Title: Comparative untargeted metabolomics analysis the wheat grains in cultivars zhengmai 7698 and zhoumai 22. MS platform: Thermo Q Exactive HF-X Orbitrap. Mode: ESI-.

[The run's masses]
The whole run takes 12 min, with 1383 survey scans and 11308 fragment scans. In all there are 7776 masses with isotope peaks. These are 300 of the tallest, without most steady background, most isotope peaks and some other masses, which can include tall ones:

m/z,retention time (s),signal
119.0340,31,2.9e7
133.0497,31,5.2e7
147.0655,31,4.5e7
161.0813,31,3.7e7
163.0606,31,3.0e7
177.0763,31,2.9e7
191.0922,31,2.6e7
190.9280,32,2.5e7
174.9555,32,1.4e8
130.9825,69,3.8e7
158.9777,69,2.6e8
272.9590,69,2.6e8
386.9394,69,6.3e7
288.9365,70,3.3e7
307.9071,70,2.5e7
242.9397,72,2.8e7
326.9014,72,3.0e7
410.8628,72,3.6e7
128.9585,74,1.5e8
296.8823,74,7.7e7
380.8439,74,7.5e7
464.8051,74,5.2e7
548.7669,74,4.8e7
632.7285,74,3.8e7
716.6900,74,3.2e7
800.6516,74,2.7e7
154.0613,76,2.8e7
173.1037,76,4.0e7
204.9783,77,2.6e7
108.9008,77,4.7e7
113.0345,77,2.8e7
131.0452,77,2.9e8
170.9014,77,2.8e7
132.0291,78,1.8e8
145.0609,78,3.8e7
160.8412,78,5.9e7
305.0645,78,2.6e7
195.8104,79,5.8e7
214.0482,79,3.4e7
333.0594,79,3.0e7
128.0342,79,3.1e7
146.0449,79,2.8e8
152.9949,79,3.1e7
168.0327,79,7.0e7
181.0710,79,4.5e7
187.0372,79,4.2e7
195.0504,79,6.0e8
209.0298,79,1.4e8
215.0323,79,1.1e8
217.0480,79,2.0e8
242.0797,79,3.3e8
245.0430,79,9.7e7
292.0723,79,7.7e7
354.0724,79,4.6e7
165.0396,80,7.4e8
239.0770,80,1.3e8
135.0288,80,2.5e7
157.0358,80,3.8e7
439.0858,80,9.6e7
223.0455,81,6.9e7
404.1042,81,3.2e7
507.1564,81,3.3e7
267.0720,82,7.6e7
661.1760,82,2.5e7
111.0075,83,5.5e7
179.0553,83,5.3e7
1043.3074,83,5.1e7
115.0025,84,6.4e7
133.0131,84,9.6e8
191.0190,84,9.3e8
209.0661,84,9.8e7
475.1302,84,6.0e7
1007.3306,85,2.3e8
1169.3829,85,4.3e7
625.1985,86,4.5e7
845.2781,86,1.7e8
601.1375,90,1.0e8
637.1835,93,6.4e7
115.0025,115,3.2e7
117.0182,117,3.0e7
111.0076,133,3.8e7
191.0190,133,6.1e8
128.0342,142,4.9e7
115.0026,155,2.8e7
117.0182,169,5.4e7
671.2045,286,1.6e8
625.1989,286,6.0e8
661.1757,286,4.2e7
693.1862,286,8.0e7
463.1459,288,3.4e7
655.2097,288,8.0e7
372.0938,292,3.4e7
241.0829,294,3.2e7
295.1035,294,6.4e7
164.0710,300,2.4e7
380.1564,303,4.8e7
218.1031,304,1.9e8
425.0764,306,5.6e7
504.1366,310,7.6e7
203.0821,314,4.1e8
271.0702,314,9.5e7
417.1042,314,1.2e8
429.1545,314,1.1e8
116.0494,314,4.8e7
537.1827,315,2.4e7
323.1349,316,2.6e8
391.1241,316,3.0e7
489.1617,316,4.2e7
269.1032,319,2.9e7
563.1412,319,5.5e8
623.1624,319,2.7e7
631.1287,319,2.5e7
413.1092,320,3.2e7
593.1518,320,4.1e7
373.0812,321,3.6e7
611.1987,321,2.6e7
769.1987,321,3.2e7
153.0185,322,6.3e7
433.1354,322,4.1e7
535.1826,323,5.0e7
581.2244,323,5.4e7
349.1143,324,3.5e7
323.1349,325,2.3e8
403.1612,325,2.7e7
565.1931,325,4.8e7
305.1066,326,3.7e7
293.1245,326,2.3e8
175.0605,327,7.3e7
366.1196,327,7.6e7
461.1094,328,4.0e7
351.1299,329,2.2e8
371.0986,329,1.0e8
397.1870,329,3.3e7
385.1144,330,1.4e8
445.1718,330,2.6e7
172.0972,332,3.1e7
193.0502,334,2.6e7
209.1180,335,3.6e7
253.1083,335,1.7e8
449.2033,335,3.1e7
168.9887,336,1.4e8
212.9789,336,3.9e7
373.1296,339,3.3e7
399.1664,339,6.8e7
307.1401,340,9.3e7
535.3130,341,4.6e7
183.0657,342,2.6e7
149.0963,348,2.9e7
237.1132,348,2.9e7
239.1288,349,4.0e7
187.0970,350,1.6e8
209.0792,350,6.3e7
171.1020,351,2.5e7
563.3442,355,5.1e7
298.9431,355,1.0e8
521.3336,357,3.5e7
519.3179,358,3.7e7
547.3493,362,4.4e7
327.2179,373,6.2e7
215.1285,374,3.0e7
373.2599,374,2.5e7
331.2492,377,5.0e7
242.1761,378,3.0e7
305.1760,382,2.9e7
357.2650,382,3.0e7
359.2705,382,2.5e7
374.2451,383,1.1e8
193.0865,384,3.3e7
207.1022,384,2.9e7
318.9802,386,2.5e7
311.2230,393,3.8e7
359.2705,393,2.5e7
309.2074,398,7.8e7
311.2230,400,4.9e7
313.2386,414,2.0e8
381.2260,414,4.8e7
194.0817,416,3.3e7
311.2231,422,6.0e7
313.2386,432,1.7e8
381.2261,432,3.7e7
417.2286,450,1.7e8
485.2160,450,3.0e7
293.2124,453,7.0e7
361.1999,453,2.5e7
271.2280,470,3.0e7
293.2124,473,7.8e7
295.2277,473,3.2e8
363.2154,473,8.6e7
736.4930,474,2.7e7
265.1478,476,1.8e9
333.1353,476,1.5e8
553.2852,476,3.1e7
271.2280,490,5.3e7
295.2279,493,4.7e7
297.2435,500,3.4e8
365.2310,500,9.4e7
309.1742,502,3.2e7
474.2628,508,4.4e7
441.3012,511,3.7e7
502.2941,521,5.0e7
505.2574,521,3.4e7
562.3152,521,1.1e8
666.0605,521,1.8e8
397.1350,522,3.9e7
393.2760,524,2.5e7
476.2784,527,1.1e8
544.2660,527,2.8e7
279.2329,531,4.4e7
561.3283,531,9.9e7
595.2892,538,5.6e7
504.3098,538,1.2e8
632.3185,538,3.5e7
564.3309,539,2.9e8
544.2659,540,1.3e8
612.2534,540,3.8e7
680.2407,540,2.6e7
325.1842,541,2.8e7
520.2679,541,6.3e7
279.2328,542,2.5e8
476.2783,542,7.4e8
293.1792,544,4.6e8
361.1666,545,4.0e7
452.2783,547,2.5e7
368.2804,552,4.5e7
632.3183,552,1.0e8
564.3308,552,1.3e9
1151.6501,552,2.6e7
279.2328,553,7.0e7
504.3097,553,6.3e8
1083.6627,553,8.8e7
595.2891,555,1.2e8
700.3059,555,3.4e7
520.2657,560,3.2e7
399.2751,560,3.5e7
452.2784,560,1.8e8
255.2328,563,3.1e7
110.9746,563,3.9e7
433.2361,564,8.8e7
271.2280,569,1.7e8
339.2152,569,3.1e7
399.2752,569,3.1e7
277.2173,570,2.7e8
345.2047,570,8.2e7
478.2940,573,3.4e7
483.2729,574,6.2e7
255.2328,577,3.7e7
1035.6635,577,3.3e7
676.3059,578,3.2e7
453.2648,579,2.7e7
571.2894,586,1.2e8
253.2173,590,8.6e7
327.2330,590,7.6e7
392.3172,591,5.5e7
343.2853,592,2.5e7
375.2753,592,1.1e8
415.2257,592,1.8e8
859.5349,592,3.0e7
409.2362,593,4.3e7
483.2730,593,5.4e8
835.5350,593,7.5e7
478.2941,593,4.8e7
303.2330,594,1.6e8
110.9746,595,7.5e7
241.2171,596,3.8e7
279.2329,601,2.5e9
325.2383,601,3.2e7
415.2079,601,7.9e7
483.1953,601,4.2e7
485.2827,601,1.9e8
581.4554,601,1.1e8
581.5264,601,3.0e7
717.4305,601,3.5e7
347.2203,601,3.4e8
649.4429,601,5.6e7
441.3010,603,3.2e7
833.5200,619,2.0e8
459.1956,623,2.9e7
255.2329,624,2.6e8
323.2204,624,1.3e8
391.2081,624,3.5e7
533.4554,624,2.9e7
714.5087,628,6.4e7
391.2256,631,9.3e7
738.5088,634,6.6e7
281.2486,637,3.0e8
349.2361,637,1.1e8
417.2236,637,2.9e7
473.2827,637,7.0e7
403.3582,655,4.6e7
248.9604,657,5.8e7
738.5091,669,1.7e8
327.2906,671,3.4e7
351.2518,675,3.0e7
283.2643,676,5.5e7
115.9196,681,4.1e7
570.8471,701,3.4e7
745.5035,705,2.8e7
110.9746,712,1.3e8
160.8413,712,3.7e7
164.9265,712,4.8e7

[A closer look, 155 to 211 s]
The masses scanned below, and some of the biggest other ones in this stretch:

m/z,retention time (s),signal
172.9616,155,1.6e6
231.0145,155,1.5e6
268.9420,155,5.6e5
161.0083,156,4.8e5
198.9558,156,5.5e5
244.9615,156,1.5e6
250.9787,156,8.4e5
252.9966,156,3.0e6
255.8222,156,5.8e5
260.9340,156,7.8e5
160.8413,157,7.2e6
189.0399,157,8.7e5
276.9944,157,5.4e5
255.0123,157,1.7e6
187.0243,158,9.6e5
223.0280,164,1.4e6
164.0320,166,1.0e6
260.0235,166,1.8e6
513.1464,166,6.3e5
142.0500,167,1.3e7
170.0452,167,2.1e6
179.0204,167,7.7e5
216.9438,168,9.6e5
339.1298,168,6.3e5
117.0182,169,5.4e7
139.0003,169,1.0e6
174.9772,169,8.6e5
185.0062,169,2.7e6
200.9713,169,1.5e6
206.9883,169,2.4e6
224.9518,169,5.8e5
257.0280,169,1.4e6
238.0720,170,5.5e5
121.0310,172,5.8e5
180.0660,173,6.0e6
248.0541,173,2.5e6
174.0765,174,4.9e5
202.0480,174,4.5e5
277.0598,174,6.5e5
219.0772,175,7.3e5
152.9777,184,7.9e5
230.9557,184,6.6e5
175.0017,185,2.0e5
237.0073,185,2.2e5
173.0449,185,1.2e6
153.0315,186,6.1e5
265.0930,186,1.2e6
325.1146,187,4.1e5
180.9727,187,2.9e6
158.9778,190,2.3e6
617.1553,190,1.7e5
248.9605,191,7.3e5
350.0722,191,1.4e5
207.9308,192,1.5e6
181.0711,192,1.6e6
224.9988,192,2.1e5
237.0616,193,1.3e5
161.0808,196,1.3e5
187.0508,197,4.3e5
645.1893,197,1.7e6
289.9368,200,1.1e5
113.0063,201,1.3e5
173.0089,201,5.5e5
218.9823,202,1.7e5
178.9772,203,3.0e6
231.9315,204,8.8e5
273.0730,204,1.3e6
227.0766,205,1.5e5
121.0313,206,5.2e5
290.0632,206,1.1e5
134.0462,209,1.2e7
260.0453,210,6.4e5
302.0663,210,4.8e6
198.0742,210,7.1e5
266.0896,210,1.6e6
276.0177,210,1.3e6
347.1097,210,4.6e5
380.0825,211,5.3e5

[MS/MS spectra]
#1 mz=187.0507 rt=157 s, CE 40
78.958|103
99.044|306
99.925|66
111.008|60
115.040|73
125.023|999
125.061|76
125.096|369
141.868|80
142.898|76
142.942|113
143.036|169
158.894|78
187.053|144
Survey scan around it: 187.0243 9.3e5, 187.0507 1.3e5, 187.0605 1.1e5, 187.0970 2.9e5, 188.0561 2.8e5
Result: Not annotated. The spectrum may be mixed.

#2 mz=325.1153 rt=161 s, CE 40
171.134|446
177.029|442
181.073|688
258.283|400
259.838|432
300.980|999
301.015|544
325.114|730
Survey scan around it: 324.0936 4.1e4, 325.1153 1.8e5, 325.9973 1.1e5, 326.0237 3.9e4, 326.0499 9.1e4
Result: Best ion formula, uncertain: C12H21O10-. A better scan would help confirm this. Some main peaks are unassigned, so the spectrum may be mixed.

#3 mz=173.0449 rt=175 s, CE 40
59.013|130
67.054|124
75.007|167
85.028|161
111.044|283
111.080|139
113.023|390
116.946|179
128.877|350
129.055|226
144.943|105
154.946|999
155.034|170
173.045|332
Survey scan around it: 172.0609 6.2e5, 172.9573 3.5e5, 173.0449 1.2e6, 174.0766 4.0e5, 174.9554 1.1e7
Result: Best ion formula, uncertain: C7H9O5-. The spectrum may be mixed.

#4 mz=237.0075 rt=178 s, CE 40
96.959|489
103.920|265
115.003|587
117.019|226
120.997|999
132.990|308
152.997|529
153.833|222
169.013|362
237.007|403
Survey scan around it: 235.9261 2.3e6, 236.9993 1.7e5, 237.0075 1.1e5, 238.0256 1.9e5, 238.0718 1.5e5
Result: Ion C7H9O7S-, likely [M-H]- of C7H10O7S; structure open. A better scan would help confirm this. Confidence 0.84. The spectrum may be mixed.
Possible structures for C7H10O7S [M-H]- (probability):
  O=C(O)CC(SCC(O)C(=O)O)C(=O)O (in silico): 15%
  other: 85%
Peaks:
  96.959: HO4S-
  115.003: C4H3O4-
  117.019: C4H5O4-
  120.997: C3H5O3S-
  169.013: C7H5O5-
  237.007: C7H9O7S- precursor

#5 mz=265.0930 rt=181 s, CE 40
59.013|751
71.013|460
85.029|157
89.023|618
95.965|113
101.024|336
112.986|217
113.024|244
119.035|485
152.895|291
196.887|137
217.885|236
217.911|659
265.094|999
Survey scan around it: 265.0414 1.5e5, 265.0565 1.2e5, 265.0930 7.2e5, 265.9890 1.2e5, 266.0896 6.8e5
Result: Precursor loses C6H10O4 to 119.035, C6H12O6 to 85.029.

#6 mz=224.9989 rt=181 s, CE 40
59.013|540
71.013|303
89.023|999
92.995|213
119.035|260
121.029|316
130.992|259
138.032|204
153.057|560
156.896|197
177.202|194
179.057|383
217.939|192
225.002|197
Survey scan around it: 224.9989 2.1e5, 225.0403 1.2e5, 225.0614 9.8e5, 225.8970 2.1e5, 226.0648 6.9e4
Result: No confident match or formula. The spectrum may be mixed.

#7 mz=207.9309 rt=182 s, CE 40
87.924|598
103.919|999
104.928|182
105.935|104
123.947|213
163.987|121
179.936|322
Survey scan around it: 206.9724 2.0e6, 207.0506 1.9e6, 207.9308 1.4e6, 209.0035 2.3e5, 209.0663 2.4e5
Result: Reads as inorganic or metal-containing ion. Confidence 0.80.

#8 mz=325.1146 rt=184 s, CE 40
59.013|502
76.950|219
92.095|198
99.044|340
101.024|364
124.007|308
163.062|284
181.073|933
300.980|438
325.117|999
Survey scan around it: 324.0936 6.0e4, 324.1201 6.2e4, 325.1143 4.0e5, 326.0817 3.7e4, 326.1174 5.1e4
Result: No confident match or formula.

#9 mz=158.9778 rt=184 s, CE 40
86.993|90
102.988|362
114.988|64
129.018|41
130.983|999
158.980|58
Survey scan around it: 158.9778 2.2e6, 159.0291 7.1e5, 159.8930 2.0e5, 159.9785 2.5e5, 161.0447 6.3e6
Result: Likely magnesium adduct ion: MgC3H3O6-. Confidence 0.86.

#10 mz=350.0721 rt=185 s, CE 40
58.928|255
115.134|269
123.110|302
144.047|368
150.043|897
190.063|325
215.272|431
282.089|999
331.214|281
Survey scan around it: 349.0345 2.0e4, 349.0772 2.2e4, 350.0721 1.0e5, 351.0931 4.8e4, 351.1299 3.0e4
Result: Best ion formula, uncertain: C11H13N5NaO7-. This ion alone may not settle the call. Some main peaks are unassigned, so the spectrum may be mixed.

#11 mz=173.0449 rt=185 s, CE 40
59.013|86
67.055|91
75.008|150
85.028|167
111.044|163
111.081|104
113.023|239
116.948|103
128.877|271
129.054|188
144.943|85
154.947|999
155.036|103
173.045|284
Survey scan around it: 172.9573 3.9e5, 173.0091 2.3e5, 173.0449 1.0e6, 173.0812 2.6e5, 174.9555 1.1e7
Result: Best ion formula, uncertain: C7H9O5-. The spectrum may be mixed.

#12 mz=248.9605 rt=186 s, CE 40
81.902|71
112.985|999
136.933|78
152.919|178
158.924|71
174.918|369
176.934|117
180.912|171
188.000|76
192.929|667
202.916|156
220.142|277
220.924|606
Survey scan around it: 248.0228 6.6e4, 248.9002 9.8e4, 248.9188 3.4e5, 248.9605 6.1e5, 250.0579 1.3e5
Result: Reads as inorganic or metal-containing ion. Confidence 0.80. The spectrum may be mixed.

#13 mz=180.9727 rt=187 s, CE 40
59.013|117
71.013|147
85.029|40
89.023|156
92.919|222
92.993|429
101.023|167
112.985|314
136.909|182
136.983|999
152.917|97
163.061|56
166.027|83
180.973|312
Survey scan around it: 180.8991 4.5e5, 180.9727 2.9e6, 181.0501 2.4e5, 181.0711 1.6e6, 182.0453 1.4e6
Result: Reads as inorganic or metal-containing ion. Confidence 0.80. The spectrum may be mixed.

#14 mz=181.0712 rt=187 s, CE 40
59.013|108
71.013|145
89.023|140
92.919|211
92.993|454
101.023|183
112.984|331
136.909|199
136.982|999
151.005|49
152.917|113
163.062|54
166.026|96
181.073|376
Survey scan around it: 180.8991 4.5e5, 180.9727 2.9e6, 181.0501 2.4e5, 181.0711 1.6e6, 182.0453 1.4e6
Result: The ion is C6H13O6-. A better scan would help confirm this. Some main peaks are unassigned, so the spectrum may be mixed. The spectrum may be mixed.

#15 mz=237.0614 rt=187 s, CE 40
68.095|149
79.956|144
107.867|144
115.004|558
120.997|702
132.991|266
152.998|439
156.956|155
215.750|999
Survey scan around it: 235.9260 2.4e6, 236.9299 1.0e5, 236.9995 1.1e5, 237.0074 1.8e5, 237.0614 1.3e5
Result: The ion is C8H13O8-. This ion alone may not settle the call. Some main peaks are unassigned, so the spectrum may be mixed. The spectrum may be mixed.

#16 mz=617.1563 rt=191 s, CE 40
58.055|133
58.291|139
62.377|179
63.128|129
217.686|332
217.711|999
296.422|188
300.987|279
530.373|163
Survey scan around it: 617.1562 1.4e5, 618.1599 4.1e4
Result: The ion is C26H35O13P2-. Some main peaks are unassigned, so the spectrum may be mixed.

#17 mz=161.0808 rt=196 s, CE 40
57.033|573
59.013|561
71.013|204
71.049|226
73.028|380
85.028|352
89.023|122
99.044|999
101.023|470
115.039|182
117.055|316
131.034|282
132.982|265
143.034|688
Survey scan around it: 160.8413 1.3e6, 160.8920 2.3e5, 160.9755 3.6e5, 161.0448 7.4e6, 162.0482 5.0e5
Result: Unassigned. The spectrum may be mixed.

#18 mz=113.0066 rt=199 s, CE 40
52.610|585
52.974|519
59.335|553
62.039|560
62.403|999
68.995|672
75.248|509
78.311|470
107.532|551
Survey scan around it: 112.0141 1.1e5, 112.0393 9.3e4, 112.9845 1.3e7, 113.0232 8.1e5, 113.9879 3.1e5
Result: Best ion formula, uncertain: C5H5OS-. Some main peaks are unassigned, so the spectrum may be mixed. The spectrum may be mixed.

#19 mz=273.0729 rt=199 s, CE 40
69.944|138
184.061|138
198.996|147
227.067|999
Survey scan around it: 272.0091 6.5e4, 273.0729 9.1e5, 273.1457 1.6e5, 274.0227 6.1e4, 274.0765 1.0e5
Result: The ion is C10H13N2O7-. Confidence 1.00.
Peaks:
  184.061: C8H10NO4- (loss of C2H3NO3)
  227.067: C9H11N2O5- (loss of CH2O2)

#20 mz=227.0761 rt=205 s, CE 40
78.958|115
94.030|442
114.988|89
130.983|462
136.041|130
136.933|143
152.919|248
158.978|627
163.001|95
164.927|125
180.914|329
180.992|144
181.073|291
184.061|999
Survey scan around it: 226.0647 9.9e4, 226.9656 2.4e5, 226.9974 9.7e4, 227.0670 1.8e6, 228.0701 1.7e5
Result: Unassigned. The spectrum may be mixed.

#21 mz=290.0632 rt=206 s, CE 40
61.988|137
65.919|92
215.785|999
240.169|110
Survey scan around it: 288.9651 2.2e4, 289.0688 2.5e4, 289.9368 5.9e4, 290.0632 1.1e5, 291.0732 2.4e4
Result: Reads as inorganic or metal-containing ion. Confidence 0.65.

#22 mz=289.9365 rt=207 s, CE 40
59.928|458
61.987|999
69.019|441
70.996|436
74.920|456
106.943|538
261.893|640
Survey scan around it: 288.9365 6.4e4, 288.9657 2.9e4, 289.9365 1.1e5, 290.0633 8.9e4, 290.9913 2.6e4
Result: Reads as inorganic or metal-containing ion. Confidence 0.65. The spectrum may be mixed.

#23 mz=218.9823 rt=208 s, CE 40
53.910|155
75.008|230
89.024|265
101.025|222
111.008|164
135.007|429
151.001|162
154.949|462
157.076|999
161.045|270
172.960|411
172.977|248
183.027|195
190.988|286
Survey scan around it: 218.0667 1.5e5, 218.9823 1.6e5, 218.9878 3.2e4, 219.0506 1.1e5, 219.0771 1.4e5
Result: Unknown. The spectrum may be mixed.

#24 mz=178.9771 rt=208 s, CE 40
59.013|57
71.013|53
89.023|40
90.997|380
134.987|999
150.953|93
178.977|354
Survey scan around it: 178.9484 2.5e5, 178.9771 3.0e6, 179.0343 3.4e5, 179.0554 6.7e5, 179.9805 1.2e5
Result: Reads as inorganic or metal-containing ion. A better scan would help confirm this. Confidence 0.77.

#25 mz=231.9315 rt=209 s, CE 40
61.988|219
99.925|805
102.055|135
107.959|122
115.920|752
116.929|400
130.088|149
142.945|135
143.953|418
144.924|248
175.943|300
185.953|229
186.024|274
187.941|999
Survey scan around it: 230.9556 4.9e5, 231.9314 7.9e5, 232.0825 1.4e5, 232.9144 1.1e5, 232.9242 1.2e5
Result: Reads as inorganic or metal-containing ion. Confidence 0.80.

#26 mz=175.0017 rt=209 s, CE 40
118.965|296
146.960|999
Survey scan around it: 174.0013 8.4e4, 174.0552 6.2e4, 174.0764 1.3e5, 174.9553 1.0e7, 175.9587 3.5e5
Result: Reads as inorganic or metal-containing ion. Confidence 0.80. The spectrum may be mixed.

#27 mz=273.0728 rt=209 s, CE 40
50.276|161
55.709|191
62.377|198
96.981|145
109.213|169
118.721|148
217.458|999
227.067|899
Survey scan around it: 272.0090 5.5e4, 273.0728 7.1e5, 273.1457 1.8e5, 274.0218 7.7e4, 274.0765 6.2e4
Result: The ion is C10H13N2O7-. A better scan would help confirm this. Some main peaks are unassigned, so the spectrum may be mixed.

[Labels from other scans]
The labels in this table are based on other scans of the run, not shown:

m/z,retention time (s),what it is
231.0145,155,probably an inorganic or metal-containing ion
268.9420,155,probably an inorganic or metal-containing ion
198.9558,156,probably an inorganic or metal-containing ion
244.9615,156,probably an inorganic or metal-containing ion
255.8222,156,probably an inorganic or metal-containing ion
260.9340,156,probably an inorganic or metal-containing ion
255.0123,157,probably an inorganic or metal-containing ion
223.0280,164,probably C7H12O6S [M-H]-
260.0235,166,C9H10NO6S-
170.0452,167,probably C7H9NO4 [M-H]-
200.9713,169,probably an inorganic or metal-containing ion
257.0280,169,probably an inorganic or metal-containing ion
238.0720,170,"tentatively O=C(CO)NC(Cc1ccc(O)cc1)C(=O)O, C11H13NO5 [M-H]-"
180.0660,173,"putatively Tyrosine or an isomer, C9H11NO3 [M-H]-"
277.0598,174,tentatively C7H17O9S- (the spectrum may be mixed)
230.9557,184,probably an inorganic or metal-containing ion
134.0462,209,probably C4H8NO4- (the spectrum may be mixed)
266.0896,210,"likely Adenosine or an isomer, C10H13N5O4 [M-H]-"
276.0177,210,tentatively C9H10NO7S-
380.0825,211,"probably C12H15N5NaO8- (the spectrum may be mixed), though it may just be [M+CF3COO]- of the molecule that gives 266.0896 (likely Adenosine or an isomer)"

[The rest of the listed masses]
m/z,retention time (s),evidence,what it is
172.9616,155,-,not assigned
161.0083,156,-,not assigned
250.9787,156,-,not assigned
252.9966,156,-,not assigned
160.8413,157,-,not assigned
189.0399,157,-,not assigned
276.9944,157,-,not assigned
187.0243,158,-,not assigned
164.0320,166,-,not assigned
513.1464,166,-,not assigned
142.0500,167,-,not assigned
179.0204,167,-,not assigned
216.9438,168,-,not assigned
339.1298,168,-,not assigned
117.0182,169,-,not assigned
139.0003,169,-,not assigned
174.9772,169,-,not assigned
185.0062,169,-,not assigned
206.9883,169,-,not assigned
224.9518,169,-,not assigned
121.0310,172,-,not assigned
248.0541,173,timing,probably [M-H+HCOONa]- of the molecule that gives 180.0660 (putatively Tyrosine or an isomer)
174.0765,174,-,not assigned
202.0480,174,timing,probably [M+Na-2H]- of the molecule that gives 180.0660 (putatively Tyrosine or an isomer)
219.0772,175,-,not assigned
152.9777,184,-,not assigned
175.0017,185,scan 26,probably an inorganic or metal-containing ion
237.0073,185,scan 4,probably C7H10O7S [M-H]- (the spectrum may be mixed)
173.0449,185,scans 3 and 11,tentatively C7H9O5- (the spectrum may be mixed)
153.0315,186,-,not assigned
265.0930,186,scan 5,not assigned
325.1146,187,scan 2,tentatively C12H21O10- (the spectrum may be mixed)
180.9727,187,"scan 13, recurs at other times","probably an inorganic or metal-containing ion (perhaps background, or a peak's tail)"
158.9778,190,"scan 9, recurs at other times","probably a magnesium adduct ion (perhaps background, or a peak's tail)"
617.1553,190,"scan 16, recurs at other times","probably C26H35O13P2- (the spectrum may be mixed) (perhaps background, or a peak's tail)"
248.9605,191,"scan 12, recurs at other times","probably an inorganic or metal-containing ion (perhaps background, or a peak's tail)"
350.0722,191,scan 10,tentatively C11H13N5NaO7- (the spectrum may be mixed)
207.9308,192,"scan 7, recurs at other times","probably an inorganic or metal-containing ion (perhaps background, or a peak's tail)"
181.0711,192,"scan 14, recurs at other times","probably C6H13O6- (the spectrum may be mixed) (perhaps background, or a peak's tail)"
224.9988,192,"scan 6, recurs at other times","not assigned (perhaps background, or a peak's tail)"
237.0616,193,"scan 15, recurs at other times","probably C8H13O8- (the spectrum may be mixed) (perhaps background, or a peak's tail)"
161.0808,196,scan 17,not assigned
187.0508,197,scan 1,not assigned
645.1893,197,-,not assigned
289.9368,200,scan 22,probably an inorganic or metal-containing ion
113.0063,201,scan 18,tentatively C5H5OS- (the spectrum may be mixed)
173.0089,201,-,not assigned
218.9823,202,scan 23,not assigned
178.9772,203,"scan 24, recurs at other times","probably an inorganic or metal-containing ion (perhaps background, or a peak's tail)"
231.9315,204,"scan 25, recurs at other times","probably an inorganic or metal-containing ion (perhaps background, or a peak's tail)"
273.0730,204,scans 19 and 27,C10H13N2O7-
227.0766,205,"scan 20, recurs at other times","not assigned (perhaps background, or a peak's tail)"
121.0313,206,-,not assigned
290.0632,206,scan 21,probably an inorganic or metal-containing ion
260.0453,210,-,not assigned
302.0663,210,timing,probably [M+Cl]- of the molecule that gives 266.0896 (likely Adenosine or an isomer)
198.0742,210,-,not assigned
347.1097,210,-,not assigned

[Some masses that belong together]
- At 173 s, 3 masses probably come from one molecule, putatively Tyrosine or an isomer (C9H11NO3): 180.0660 [M-H]-, 202.0480 [M+Na-2H]- and 248.0541 [M-H+HCOONa]-.
- At 210 s, 2 masses probably come from one molecule, likely Adenosine or an isomer (C10H13N5O4): 266.0896 [M-H]- and 302.0663 [M+Cl]-.